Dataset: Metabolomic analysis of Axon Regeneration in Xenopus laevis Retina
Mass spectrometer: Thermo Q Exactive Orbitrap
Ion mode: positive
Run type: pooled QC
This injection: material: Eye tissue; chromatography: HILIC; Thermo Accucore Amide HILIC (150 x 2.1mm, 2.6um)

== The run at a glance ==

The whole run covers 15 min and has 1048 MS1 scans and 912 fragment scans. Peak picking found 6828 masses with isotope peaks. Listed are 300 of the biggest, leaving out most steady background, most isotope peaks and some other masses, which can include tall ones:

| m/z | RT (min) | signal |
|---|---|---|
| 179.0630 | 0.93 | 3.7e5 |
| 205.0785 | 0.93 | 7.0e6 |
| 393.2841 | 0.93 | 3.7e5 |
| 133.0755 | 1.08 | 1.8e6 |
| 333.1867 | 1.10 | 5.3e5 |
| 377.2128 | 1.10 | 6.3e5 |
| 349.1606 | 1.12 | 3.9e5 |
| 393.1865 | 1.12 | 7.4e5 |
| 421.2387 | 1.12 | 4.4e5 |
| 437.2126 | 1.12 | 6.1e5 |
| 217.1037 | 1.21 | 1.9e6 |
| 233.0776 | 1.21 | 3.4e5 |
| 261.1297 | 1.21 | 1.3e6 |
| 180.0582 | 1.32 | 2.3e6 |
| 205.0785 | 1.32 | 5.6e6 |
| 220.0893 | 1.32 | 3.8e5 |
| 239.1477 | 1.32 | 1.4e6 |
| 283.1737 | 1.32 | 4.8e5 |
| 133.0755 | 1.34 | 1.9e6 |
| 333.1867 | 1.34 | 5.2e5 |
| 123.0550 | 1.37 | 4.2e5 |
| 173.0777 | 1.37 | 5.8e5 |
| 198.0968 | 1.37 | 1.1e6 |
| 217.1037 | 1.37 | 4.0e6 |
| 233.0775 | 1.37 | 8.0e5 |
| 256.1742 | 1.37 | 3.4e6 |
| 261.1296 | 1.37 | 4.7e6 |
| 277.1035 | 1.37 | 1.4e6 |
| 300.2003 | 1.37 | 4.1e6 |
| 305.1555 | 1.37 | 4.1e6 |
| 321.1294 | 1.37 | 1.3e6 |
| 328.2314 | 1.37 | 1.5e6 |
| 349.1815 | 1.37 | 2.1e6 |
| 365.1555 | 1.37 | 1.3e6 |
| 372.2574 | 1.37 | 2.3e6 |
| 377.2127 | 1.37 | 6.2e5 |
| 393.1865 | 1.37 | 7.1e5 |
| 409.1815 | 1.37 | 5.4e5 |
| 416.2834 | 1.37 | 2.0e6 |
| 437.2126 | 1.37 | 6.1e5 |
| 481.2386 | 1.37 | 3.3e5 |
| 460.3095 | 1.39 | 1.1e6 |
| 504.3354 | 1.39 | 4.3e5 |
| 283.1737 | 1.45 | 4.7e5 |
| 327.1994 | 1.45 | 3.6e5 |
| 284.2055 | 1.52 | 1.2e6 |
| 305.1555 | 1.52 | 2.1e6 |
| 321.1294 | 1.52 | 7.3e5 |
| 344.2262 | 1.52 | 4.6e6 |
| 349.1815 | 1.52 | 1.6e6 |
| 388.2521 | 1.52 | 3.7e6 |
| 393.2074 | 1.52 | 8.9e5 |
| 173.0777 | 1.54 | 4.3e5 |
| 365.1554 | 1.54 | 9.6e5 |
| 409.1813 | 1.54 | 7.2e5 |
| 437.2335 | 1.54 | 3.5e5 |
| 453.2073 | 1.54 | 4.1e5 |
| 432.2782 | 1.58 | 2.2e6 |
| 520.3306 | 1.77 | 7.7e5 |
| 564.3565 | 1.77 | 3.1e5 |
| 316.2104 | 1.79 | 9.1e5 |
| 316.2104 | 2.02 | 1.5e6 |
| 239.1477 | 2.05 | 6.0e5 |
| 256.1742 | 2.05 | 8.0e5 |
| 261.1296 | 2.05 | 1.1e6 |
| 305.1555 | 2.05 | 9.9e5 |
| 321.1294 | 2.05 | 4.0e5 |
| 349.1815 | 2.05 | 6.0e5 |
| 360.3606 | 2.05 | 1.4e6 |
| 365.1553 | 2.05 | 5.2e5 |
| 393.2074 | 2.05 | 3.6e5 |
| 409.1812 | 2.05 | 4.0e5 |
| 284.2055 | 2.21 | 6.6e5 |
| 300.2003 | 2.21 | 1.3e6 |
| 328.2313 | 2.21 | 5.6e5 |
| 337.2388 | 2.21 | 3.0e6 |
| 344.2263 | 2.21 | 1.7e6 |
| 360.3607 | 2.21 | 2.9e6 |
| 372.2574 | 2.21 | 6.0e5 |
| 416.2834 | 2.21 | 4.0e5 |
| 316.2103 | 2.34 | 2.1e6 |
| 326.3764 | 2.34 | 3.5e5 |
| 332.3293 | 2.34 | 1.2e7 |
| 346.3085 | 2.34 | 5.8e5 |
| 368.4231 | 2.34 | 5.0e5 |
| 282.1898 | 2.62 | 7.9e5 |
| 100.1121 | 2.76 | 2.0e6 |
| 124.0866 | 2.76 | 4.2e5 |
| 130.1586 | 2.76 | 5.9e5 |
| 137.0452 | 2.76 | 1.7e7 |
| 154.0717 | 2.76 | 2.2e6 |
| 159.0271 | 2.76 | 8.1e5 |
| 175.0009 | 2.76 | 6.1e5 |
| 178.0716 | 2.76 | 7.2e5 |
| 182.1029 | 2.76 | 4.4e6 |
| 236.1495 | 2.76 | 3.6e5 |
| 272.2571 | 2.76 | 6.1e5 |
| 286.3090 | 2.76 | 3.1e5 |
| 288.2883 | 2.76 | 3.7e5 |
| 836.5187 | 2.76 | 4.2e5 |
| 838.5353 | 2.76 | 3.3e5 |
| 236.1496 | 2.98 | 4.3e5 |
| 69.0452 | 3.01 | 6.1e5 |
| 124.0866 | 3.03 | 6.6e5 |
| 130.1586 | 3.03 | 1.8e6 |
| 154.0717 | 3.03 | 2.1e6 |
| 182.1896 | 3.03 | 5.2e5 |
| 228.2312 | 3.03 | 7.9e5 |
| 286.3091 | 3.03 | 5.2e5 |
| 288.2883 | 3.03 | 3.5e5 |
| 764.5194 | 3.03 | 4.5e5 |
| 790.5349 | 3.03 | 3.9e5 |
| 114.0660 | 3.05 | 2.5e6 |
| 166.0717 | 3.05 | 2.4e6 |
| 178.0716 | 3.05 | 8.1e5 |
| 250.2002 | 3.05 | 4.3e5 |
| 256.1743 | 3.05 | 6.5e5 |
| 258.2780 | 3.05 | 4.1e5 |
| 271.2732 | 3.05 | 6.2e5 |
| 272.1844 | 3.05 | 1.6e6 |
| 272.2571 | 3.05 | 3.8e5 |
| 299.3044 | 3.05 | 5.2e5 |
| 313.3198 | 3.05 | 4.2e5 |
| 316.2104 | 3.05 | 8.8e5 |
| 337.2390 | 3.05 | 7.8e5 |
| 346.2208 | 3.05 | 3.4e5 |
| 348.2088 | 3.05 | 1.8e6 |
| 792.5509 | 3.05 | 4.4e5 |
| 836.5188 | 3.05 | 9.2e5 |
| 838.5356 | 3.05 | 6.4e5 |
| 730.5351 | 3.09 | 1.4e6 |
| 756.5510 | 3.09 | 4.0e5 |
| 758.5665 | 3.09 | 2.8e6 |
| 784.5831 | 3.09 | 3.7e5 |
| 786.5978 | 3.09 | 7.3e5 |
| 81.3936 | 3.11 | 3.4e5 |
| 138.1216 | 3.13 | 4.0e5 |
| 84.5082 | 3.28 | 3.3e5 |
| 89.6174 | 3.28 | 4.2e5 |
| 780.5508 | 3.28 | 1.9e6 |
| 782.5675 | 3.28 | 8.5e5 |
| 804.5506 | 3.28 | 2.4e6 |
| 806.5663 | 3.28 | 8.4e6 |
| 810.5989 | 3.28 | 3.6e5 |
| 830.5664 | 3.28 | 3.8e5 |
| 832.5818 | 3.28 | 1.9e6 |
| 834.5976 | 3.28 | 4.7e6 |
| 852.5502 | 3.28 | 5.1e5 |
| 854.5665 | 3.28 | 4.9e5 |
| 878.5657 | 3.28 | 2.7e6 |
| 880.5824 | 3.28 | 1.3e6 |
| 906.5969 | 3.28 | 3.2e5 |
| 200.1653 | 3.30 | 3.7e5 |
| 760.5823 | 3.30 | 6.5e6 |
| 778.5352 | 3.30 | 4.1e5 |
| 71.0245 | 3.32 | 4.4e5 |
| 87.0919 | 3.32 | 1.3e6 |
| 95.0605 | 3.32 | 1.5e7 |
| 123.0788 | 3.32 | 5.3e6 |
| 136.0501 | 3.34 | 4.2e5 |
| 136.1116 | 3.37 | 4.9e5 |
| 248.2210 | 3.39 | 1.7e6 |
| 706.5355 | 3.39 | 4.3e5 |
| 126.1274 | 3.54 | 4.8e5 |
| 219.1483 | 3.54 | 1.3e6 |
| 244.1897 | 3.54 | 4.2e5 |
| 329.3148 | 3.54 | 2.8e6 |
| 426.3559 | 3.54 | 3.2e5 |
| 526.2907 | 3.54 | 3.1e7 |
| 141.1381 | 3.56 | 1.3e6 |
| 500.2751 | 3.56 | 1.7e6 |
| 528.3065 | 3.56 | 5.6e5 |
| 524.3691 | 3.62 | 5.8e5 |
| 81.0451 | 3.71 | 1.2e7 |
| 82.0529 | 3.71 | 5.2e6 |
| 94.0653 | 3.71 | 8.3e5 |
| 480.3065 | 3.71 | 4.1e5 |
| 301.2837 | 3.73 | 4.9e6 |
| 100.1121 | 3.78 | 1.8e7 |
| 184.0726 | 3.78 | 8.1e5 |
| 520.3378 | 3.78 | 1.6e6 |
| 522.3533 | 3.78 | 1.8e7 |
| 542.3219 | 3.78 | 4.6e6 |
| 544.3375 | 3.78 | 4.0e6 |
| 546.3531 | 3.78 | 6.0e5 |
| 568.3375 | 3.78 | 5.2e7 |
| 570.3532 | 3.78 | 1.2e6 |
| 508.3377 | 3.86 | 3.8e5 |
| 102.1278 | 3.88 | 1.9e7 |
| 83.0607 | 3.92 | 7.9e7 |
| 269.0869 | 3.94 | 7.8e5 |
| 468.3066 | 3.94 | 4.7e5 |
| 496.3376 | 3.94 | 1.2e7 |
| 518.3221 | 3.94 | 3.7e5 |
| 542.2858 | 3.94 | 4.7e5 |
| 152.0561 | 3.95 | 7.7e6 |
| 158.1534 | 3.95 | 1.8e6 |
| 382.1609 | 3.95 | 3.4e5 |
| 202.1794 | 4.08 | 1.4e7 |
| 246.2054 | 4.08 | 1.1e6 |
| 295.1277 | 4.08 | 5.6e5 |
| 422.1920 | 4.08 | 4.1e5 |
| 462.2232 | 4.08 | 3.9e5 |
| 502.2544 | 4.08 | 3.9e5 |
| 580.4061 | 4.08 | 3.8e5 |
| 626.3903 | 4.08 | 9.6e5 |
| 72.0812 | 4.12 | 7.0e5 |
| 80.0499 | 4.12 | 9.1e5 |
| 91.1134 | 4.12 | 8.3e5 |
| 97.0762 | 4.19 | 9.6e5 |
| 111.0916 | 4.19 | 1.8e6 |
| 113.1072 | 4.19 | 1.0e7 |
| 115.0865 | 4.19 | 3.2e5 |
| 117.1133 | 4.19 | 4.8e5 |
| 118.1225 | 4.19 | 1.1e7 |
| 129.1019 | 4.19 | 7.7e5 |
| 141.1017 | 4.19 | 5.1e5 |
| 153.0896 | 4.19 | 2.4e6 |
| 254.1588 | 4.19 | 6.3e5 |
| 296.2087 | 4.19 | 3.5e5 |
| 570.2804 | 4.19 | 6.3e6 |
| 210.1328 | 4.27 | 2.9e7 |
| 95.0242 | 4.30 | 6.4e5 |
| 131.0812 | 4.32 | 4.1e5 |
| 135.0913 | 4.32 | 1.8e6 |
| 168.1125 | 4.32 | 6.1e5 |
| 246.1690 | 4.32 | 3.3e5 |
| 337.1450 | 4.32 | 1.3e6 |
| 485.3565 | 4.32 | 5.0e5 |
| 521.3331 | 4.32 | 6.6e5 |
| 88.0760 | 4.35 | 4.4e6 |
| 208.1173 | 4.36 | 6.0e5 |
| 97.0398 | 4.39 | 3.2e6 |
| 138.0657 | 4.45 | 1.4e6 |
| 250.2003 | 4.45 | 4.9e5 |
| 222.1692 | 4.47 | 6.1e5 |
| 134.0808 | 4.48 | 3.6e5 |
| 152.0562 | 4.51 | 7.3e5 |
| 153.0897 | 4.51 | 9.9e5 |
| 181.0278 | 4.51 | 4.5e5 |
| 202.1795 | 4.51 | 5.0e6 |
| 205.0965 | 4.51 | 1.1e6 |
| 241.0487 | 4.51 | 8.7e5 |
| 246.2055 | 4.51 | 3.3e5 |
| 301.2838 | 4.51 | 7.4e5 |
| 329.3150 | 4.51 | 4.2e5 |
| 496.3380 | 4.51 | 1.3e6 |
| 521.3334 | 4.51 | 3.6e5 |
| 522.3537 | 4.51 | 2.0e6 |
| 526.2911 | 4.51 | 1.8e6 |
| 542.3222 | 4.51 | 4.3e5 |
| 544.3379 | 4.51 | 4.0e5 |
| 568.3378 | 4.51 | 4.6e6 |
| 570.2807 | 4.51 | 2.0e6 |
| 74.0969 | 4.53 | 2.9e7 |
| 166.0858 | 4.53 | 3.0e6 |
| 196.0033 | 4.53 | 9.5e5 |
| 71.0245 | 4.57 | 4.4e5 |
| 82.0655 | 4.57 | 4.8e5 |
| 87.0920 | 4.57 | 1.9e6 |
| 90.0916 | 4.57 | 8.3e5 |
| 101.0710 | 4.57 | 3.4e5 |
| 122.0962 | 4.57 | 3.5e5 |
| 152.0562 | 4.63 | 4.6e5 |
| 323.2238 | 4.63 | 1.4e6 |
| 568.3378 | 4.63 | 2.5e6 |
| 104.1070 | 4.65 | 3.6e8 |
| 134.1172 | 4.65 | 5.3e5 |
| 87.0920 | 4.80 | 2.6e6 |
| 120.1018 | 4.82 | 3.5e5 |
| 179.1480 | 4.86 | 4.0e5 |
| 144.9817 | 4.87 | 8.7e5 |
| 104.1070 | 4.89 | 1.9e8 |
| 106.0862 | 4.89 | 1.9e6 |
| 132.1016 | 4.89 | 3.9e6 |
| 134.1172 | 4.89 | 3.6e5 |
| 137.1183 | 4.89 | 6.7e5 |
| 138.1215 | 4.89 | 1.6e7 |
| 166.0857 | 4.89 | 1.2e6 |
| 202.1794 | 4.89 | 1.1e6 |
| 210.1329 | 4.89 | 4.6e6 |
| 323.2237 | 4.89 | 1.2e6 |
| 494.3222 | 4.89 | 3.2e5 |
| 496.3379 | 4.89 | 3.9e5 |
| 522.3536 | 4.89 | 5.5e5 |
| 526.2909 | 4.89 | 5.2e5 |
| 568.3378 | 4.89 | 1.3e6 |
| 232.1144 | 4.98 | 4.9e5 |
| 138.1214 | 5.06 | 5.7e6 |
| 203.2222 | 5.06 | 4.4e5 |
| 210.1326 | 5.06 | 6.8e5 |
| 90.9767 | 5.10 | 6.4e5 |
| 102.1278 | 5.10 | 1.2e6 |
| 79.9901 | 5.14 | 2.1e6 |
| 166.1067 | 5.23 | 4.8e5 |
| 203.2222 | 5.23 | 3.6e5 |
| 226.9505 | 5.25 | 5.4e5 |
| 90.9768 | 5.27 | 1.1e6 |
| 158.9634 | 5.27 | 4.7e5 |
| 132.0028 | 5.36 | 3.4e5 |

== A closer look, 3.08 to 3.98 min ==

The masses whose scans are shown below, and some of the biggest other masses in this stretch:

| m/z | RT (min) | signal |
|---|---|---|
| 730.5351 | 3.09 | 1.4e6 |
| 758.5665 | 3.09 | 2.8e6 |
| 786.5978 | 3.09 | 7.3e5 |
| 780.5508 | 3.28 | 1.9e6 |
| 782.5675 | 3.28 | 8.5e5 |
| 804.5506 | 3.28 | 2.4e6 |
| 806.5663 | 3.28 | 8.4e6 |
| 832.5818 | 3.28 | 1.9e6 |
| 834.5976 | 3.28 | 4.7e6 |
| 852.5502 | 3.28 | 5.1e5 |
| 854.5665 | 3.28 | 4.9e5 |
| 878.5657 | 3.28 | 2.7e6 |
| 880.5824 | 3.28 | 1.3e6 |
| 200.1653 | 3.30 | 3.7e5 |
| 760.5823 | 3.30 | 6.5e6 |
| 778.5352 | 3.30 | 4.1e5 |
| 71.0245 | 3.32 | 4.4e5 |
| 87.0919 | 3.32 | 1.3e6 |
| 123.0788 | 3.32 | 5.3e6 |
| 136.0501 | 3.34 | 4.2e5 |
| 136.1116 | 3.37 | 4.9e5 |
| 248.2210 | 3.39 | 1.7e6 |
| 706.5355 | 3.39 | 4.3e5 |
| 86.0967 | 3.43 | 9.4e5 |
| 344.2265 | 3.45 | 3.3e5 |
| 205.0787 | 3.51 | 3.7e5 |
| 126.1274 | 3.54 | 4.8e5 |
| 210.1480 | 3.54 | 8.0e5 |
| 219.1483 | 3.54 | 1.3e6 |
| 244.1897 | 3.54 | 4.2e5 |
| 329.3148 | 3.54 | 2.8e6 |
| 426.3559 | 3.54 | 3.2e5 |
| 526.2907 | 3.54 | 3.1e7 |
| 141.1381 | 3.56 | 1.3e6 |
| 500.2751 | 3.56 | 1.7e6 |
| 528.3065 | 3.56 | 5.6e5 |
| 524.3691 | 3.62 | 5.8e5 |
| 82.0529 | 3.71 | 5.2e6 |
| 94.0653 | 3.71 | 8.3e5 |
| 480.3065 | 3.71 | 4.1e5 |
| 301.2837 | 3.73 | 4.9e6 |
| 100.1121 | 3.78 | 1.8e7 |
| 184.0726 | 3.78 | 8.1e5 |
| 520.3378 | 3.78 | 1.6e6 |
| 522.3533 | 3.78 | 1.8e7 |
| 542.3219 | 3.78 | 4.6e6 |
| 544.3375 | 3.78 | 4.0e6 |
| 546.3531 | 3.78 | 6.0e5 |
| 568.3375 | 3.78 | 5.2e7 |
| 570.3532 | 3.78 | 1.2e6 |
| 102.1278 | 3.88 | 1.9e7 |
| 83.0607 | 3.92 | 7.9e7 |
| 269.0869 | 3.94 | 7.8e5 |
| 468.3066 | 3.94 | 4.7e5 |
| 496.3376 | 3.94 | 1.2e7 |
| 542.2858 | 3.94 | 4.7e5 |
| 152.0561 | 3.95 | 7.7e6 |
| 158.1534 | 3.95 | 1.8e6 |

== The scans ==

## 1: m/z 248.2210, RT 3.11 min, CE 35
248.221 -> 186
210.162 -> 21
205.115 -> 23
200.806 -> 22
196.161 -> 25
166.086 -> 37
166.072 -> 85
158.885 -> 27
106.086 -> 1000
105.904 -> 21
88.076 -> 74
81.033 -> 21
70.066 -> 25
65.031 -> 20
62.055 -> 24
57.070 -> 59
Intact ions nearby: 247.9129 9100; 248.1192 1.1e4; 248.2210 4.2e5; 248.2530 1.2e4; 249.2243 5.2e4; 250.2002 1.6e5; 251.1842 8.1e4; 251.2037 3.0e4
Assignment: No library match. Candidate ion formulas, none certain: C13H30NO3+, score 0.43. Low-mass fragments fit 106.086 C4H12NO2+, 88.076 C4H10NO+.

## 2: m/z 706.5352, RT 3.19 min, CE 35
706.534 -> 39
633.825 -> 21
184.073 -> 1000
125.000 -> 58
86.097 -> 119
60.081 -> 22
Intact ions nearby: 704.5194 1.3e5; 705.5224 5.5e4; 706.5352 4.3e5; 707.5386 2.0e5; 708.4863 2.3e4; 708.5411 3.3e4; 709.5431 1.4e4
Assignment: [M+H]+ of PC 30:0, C38H76NO8P (rule-based lipid annotation).
Assigned peaks: 706.534 = C38H77NO8P+ precursor; 184.073 = C5H15NO4P+; 125.000 = C2H6O4P+; 86.097 = C5H12N+

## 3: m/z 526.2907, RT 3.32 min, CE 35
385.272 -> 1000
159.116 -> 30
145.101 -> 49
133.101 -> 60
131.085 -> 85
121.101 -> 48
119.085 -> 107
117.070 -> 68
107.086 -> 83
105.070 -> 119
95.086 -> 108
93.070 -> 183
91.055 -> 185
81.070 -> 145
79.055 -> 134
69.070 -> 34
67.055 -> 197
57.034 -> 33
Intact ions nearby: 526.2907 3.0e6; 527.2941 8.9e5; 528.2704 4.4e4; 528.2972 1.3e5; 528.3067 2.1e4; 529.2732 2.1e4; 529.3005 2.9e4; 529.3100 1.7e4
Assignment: [M+H]+ of LPE 22:6, C27H44NO7P (rule-based lipid annotation). Double-bond position and branching are not determined.
Assigned peaks: 145.101 = C11H13+; 133.101 = C10H13+; 131.085 = C10H11+; 121.101 = C9H13+; 119.085 = C9H11+; 117.070 = C9H9+; 107.086 = C8H11+; 105.070 = C8H9+; 95.086 = C7H11+; 93.070 = C7H9+; 91.055 = C7H7+; 81.070 = C6H9+; 79.055 = C6H7+; 67.055 = C5H7+

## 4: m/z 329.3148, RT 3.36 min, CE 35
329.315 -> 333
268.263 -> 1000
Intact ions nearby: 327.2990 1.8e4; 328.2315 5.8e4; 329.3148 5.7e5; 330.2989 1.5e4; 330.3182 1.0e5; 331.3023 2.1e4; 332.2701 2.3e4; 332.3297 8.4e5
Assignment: Composition C19H41N2O2+; not identified further. Confidence 0.99.
Assigned peaks: 329.315 = C19H41N2O2+ precursor; 268.263 = C17H34NO+ (loss of C2H7NO)
Structure candidates for C19H40N2O2 [M+H]+, most likely first: N,N-dimethyl-3-(tetradecanoylamino)propan-1-amine oxide, CCCCCCCCCCCCCC(=O)NCCC[N+](C)(C)[O-] (10%); something else (90%)

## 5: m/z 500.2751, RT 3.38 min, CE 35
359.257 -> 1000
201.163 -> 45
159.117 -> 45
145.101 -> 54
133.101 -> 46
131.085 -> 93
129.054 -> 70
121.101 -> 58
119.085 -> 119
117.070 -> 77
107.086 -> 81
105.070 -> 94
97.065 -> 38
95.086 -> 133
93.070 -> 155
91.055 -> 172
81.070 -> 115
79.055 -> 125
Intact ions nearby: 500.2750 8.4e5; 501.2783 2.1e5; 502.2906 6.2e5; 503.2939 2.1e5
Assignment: Fragments are those of a lysophosphatidylethanolamine. Mass fits LPE 20:5, C25H42NO7P, as [M+H]+.
Assigned peaks: 359.257 = C23H35O3+; 201.163 = C15H21+; 159.117 = C12H15+; 145.101 = C11H13+; 133.101 = C10H13+; 131.085 = C10H11+; 129.054 = C6H9O3+; 121.101 = C9H13+; 119.085 = C9H11+; 117.070 = C9H9+; 107.086 = C8H11+; 105.070 = C8H9+; 95.086 = C7H11+; 93.070 = C7H9+; 91.055 = C7H7+; 81.070 = C6H9+; 79.055 = C6H7+

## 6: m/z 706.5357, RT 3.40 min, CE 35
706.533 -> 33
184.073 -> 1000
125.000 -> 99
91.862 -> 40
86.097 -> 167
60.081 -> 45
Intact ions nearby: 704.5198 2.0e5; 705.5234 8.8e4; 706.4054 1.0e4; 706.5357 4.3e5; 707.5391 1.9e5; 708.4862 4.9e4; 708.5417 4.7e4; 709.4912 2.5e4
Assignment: Lipid: PC 30:0 (C38H76NO8P, [M+H]+).
Assigned peaks: 706.533 = C38H77NO8P+ precursor; 184.073 = C5H15NO4P+; 125.000 = C2H6O4P+; 86.097 = C5H12N+; 60.081 = C3H10N+

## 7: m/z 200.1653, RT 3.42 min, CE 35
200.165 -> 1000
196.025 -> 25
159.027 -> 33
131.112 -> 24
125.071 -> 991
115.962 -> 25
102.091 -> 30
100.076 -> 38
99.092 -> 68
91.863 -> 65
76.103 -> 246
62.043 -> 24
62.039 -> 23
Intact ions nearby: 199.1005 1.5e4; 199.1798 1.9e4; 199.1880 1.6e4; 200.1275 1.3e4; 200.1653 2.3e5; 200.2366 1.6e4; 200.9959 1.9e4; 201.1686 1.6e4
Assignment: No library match. No formula scored well.

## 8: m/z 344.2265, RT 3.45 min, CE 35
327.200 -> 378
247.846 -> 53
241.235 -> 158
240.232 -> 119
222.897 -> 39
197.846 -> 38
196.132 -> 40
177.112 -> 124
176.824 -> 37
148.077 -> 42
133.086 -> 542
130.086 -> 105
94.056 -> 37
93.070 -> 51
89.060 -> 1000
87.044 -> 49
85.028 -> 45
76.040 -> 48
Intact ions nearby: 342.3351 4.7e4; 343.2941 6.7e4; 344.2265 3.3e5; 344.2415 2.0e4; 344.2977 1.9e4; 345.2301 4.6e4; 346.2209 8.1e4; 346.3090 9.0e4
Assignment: [M+NH4]+ of C14H30O8: heptaethylene glycol, OCCOCCOCCOCCOCCOCCOCCO. Confidence 0.92. Likely class: Organooxygen compounds.
Assigned peaks: 196.132 = C11H18NO2+; 177.112 = C8H17O4+; 133.086 = C6H13O3+; 93.070 = C7H9+; 89.060 = C4H9O2+; 87.044 = C4H7O2+; 85.028 = C4H5O2+
Structure candidates for C14H30O8 [M+NH4]+, most likely first: heptaethylene glycol, OCCOCCOCCOCCOCCOCCOCCO (92%); something else (8%)

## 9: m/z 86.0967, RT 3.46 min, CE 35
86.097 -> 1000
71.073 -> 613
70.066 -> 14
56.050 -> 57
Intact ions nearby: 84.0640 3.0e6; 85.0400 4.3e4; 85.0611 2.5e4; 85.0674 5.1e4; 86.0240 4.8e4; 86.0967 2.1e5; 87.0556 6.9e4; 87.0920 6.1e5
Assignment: Ion formula probably C5H12N+. Confidence 0.84.
Assigned peaks: 86.097 = C5H12N+ precursor; 56.050 = C3H6N+ (loss of C2H6)
Structure candidates, most likely first: n,n,n-trimethylethenaminium, C=C[N+](C)(C)C as [M]+ (17%); diethyl(methanidylidene)azanium, [CH-]=[N+](CC)CC as [M+H]+ (7%); N-ethenyl-N-methylethanamine, C=CN(C)CC as [M+H]+ (3%); something else (73%)

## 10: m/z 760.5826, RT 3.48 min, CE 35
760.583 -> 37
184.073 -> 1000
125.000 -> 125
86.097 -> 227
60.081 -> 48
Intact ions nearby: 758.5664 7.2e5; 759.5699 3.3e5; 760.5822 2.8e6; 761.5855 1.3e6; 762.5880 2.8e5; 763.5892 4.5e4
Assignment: Lipid: PC 34:1 (C42H82NO8P, [M+H]+). Sum composition; the individual chains are not resolved.
Assigned peaks: 760.583 = C42H83NO8P+ precursor; 184.073 = C5H15NO4P+; 125.000 = C2H6O4P+; 86.097 = C5H12N+; 60.081 = C3H10N+

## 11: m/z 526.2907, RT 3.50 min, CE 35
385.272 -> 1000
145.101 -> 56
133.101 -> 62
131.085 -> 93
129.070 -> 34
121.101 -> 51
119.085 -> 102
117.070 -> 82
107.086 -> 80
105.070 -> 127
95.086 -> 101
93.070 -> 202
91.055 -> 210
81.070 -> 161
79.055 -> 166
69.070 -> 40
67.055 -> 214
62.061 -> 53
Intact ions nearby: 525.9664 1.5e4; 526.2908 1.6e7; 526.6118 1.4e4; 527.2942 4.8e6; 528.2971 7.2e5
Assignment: lysophosphatidylethanolamine; LPE 22:6; C27H44NO7P; [M+H]+. The chain is known only by its carbons and double bonds.
Assigned peaks: 145.101 = C11H13+; 133.101 = C10H13+; 131.085 = C10H11+; 121.101 = C9H13+; 119.085 = C9H11+; 117.070 = C9H9+; 107.086 = C8H11+; 105.070 = C8H9+; 95.086 = C7H11+; 93.070 = C7H9+; 91.055 = C7H7+; 81.070 = C6H9+; 79.055 = C6H7+; 69.070 = C5H9+; 67.055 = C5H7+; 62.061 = C2H8NO+

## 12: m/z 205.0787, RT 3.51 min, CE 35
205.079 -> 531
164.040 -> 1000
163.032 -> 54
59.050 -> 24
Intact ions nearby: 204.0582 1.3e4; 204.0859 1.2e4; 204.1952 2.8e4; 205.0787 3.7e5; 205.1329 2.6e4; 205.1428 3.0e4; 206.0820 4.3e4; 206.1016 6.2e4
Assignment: Composition C11H13N2S+; not identified further. Confidence 0.99.
Assigned peaks: 205.079 = C11H13N2S+ precursor; 164.040 = C8H8N2S+•; 163.032 = C8H7N2S+ (loss of C3H6)

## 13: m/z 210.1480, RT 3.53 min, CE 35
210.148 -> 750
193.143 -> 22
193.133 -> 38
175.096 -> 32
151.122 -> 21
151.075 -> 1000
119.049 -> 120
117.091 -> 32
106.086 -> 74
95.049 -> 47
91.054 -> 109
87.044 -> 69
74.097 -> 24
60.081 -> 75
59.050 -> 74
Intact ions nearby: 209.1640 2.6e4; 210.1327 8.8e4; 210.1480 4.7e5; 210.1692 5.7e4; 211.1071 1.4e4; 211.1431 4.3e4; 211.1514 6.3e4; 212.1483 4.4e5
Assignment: Composition C12H20NO2+; not identified further. Confidence 1.00. Likely class: Phenols.
Assigned peaks: 210.148 = C12H20NO2+ precursor; 151.075 = C9H11O2+ (loss of C3H9N); 106.086 = C4H12NO2+; 95.049 = C6H7O+; 91.054 = C7H7+; 87.044 = C4H7O2+; 60.081 = C3H10N+; 59.050 = C3H7O+

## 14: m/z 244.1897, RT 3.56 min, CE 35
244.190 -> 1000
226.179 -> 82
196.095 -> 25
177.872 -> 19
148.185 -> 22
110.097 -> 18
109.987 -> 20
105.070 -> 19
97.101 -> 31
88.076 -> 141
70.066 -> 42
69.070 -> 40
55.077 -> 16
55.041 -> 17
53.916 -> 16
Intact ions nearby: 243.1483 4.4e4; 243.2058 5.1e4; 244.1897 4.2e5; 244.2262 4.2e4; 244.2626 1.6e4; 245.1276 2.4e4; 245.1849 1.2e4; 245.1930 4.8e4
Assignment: Composition C13H26NO3+; not identified further. Confidence 0.96.
Assigned peaks: 244.190 = C13H26NO3+ precursor; 226.179 = C13H24NO2+ (loss of H2O); 110.097 = C7H12N+; 105.070 = C8H9+; 97.101 = C7H13+; 88.076 = C4H10NO+; 70.066 = C4H8N+; 69.070 = C5H9+

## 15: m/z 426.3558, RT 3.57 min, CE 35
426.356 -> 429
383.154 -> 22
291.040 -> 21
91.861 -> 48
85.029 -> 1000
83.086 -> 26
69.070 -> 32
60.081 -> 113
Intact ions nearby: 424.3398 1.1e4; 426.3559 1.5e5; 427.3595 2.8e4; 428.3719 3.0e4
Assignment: Composition C25H48NO4+; not identified further. Confidence 1.00. Likely class: Fatty Acyls.
Assigned peaks: 426.356 = C25H48NO4+ precursor; 85.029 = C4H5O2+; 60.081 = C3H10N+

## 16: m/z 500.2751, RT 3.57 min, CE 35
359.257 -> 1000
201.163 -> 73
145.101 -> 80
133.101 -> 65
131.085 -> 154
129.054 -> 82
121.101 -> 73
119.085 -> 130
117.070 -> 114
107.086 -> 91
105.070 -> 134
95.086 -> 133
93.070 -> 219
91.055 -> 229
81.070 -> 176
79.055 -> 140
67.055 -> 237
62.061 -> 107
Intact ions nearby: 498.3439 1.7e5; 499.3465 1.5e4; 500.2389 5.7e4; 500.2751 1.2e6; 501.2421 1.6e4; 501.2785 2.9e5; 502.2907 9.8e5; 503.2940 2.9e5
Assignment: Fragments are those of a lysophosphatidylethanolamine. Mass fits LPE 20:5, C25H42NO7P, as [M+H]+. Double-bond position and branching are not determined.
Assigned peaks: 201.163 = C15H21+; 145.101 = C11H13+; 133.101 = C10H13+; 131.085 = C10H11+; 129.054 = C6H9O3+; 121.101 = C9H13+; 119.085 = C9H11+; 117.070 = C9H9+; 107.086 = C8H11+; 105.070 = C8H9+; 95.086 = C7H11+; 93.070 = C7H9+; 91.055 = C7H7+; 81.070 = C6H9+; 79.055 = C6H7+; 67.055 = C5H7+; 62.061 = C2H8NO+

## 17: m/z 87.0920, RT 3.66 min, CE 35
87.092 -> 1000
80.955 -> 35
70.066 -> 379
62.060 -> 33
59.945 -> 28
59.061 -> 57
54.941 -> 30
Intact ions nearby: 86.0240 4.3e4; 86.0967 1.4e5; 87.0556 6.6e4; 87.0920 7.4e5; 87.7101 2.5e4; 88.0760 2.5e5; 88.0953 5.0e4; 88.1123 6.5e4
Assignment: Composition C4H11N2+; not identified further. Confidence 0.91.
Assigned peaks: 87.092 = C4H11N2+ precursor; 70.066 = C4H8N+ (loss of NH3); 59.061 = C2H7N2+ (loss of C2H4)
Structure candidates for C4H10N2 [M+H]+, most likely first: 3-iminobutan-2-amine, CC(=N)C(C)N (7%); 2-methylcyclopropane-1,1-diamine, CC1CC1(N)N (4%); something else (89%)

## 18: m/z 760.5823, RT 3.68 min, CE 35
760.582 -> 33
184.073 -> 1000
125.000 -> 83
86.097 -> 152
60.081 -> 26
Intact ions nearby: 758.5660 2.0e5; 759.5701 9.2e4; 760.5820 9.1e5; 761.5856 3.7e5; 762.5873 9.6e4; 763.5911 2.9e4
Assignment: Level 3: PC 34:1 | C42H82NO8P | [M+H]+. Sum composition; the individual chains are not resolved.
Assigned peaks: 760.582 = C42H83NO8P+ precursor; 184.073 = C5H15NO4P+; 125.000 = C2H6O4P+; 86.097 = C5H12N+

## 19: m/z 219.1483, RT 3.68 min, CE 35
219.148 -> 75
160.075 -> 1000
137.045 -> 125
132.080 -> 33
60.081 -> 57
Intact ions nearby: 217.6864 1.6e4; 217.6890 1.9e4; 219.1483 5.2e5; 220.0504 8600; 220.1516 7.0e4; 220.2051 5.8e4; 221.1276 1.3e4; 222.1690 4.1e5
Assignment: Composition C13H19N2O+; not identified further. Confidence 1.00. Likely class: Indoles and derivatives.
Assigned peaks: 219.148 = C13H19N2O+ precursor; 160.075 = C10H10NO+ (loss of C3H9N); 60.081 = C3H10N+

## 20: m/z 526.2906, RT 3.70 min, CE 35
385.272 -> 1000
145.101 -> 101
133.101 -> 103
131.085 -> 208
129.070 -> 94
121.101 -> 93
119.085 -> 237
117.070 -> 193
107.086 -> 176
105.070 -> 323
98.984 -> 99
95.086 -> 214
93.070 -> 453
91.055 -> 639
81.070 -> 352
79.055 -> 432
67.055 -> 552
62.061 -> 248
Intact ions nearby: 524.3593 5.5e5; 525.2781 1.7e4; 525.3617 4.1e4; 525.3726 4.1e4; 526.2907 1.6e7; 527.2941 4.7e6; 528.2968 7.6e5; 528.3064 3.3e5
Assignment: Lipid: LPE 22:6 (C27H44NO7P, [M+H]+). Double-bond position and branching are not determined.
Assigned peaks: 385.272 = C25H37O3+; 145.101 = C11H13+; 133.101 = C10H13+; 131.085 = C10H11+; 129.070 = C10H9+; 121.101 = C9H13+; 119.085 = C9H11+; 117.070 = C9H9+; 107.086 = C8H11+; 105.070 = C8H9+; 98.984 = H4O4P+; 95.086 = C7H11+; 93.070 = C7H9+; 91.055 = C7H7+; 81.070 = C6H9+; 79.055 = C6H7+; 67.055 = C5H7+; 62.061 = C2H8NO+

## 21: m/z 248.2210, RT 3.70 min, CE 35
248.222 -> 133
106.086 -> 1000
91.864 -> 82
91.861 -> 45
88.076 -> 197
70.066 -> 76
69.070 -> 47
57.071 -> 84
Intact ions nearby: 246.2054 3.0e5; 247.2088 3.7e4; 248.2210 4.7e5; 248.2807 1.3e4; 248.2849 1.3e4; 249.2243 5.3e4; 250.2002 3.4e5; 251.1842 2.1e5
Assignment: Ion C13H30NO3+, likely [M+H]+ of C13H29NO3; structure open. Confidence 0.81. Likely class: Organonitrogen compounds.
Assigned peaks: 248.222 = C13H30NO3+ precursor; 106.086 = C4H12NO2+; 88.076 = C4H10NO+; 70.066 = C4H8N+; 69.070 = C5H9+; 57.071 = C4H9+

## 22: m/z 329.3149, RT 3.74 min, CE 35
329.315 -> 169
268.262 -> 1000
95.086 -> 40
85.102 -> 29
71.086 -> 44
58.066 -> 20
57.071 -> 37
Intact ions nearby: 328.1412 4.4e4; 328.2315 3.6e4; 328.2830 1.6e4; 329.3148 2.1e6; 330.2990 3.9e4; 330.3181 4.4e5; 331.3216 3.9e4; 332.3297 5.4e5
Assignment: Likely N,N-dimethyl-3-(tetradecanoylamino)propan-1-amine oxide, CCCCCCCCCCCCCC(=O)NCCC[N+](C)(C)[O-] or a close isomer (C19H40N2O2, [M+H]+). Confidence 0.70. Likely class: Fatty Acyls.
Assigned peaks: 329.315 = C19H41N2O2+ precursor; 268.262 = C17H34NO+ (loss of C2H7NO); 71.086 = C5H11+

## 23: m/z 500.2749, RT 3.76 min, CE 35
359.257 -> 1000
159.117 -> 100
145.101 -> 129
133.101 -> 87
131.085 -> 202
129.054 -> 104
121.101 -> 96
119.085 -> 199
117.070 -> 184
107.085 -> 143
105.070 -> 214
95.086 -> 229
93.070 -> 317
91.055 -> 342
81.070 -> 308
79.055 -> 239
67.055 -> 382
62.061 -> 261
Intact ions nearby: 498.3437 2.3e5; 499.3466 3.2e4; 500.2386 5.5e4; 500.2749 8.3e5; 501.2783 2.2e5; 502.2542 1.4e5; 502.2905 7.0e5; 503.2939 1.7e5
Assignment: Composition C25H43NO7P+; not identified further. Confidence 1.00. Likely class: Glycerophospholipids.
Assigned peaks: 159.117 = C12H15+; 145.101 = C11H13+; 133.101 = C10H13+; 131.085 = C10H11+; 129.054 = C6H9O3+; 121.101 = C9H13+; 119.085 = C9H11+; 117.070 = C9H9+; 107.085 = C8H11+; 105.070 = C8H9+; 95.086 = C7H11+; 93.070 = C7H9+; 91.055 = C7H7+; 81.070 = C6H9+; 79.055 = C6H7+; 67.055 = C5H7+; 62.061 = C2H8NO+

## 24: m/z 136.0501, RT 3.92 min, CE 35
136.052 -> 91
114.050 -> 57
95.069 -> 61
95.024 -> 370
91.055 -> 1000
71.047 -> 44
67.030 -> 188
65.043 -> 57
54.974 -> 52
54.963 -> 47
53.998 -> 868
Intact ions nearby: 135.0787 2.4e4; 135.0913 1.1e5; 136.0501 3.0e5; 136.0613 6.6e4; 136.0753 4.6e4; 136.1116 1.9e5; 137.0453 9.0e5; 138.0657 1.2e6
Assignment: Composition C6H6N3O+; not identified further. Confidence 0.97. The spectrum may be mixed.
Assigned peaks: 136.052 = C6H6N3O+ precursor; 95.024 = C4H3N2O+ (loss of C2H3N); 67.030 = C3H3N2+ (loss of C3H3NO); 53.998 = C2NO+ (loss of C4H6N2)

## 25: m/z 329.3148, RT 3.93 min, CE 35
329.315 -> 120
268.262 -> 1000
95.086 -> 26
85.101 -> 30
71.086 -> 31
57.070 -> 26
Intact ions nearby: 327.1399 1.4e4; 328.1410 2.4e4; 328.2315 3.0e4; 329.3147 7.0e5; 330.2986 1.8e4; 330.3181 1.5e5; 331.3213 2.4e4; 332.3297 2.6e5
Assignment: Likely N,N-dimethyl-3-(tetradecanoylamino)propan-1-amine oxide, CCCCCCCCCCCCCC(=O)NCCC[N+](C)(C)[O-] or a close isomer (C19H40N2O2, [M+H]+). Confidence 0.78. Likely class: Fatty Acyls.
Assigned peaks: 329.315 = C19H41N2O2+ precursor; 268.262 = C17H34NO+ (loss of C2H7NO)

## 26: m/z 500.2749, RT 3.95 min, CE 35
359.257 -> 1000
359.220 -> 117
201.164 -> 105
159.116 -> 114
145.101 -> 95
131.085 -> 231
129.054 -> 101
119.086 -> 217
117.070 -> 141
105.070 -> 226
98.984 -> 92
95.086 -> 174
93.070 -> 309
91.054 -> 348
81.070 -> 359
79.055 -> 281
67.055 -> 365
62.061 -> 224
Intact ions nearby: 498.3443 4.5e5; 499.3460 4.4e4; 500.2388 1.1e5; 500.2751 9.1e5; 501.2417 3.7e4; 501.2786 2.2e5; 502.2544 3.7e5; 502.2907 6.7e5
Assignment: Composition C25H43NO7P+; not identified further. Confidence 1.00. Likely class: Glycerophospholipids.
Assigned peaks: 201.164 = C15H21+; 159.116 = C12H15+; 145.101 = C11H13+; 131.085 = C10H11+; 129.054 = C6H9O3+; 119.086 = C9H11+; 117.070 = C9H9+; 105.070 = C8H9+; 98.984 = H4O4P+; 95.086 = C7H11+; 93.070 = C7H9+; 91.054 = C7H7+; 81.070 = C6H9+; 79.055 = C6H7+; 67.055 = C5H7+; 62.061 = C2H8NO+

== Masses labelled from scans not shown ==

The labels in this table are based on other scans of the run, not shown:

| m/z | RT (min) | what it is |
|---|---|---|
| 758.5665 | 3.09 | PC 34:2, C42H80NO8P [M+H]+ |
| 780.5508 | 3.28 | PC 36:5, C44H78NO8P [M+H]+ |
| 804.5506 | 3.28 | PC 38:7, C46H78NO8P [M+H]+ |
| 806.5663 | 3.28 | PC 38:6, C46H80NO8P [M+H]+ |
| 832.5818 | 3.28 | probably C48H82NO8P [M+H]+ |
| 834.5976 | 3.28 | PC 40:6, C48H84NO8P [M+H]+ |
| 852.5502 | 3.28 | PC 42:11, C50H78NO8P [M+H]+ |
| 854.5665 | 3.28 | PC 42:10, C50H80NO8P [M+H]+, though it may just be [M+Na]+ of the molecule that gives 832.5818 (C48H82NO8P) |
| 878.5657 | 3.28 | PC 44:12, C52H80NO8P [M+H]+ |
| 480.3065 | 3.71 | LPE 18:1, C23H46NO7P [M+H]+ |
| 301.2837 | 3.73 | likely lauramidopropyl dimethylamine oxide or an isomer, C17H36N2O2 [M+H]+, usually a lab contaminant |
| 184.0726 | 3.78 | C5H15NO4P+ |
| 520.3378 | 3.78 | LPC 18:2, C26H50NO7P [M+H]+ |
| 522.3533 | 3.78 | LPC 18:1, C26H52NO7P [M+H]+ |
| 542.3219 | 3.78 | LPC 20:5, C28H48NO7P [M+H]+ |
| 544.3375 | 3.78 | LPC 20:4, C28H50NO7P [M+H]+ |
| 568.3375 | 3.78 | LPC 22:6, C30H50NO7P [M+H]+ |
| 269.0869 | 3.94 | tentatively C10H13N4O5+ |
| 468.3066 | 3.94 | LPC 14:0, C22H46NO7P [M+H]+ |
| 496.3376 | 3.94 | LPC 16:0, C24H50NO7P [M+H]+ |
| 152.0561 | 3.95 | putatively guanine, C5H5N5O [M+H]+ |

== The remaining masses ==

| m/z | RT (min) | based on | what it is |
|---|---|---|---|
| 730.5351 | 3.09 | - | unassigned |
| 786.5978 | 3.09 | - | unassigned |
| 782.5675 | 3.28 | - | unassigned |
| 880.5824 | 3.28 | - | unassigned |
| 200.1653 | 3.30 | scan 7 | unassigned |
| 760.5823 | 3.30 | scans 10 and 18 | PC 34:1, C42H82NO8P [M+H]+ |
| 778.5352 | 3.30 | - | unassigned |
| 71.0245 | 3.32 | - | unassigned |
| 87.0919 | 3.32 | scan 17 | C4H11N2+ |
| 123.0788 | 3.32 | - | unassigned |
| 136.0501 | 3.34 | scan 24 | C6H6N3O+ (the spectrum may be mixed) |
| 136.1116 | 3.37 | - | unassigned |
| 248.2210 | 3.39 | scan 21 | probably C13H29NO3 [M+H]+ |
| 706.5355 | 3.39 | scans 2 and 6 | PC 30:0, C38H76NO8P [M+H]+ |
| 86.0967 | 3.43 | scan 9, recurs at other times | tentatively C5H12N+ (perhaps background, or a peak's tail) |
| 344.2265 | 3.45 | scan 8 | heptaethylene glycol, C14H30O8 [M+NH4]+, usually a lab contaminant |
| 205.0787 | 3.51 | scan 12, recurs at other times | C11H13N2S+ (perhaps background, or a peak's tail) |
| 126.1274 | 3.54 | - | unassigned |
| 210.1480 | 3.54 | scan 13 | C12H20NO2+ |
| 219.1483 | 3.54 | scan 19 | C13H19N2O+ |
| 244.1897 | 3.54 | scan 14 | C13H26NO3+ |
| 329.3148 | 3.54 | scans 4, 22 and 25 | likely N,N-dimethyl-3-(tetradecanoylamino)propan-1-amine oxide or an isomer, C19H40N2O2 [M+H]+, usually a lab contaminant |
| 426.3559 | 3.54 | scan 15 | C25H48NO4+ |
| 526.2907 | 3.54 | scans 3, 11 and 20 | LPE 22:6, C27H44NO7P [M+H]+ |
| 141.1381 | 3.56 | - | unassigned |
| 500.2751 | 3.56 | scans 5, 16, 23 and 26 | LPE 20:5, C25H42NO7P [M+H]+ |
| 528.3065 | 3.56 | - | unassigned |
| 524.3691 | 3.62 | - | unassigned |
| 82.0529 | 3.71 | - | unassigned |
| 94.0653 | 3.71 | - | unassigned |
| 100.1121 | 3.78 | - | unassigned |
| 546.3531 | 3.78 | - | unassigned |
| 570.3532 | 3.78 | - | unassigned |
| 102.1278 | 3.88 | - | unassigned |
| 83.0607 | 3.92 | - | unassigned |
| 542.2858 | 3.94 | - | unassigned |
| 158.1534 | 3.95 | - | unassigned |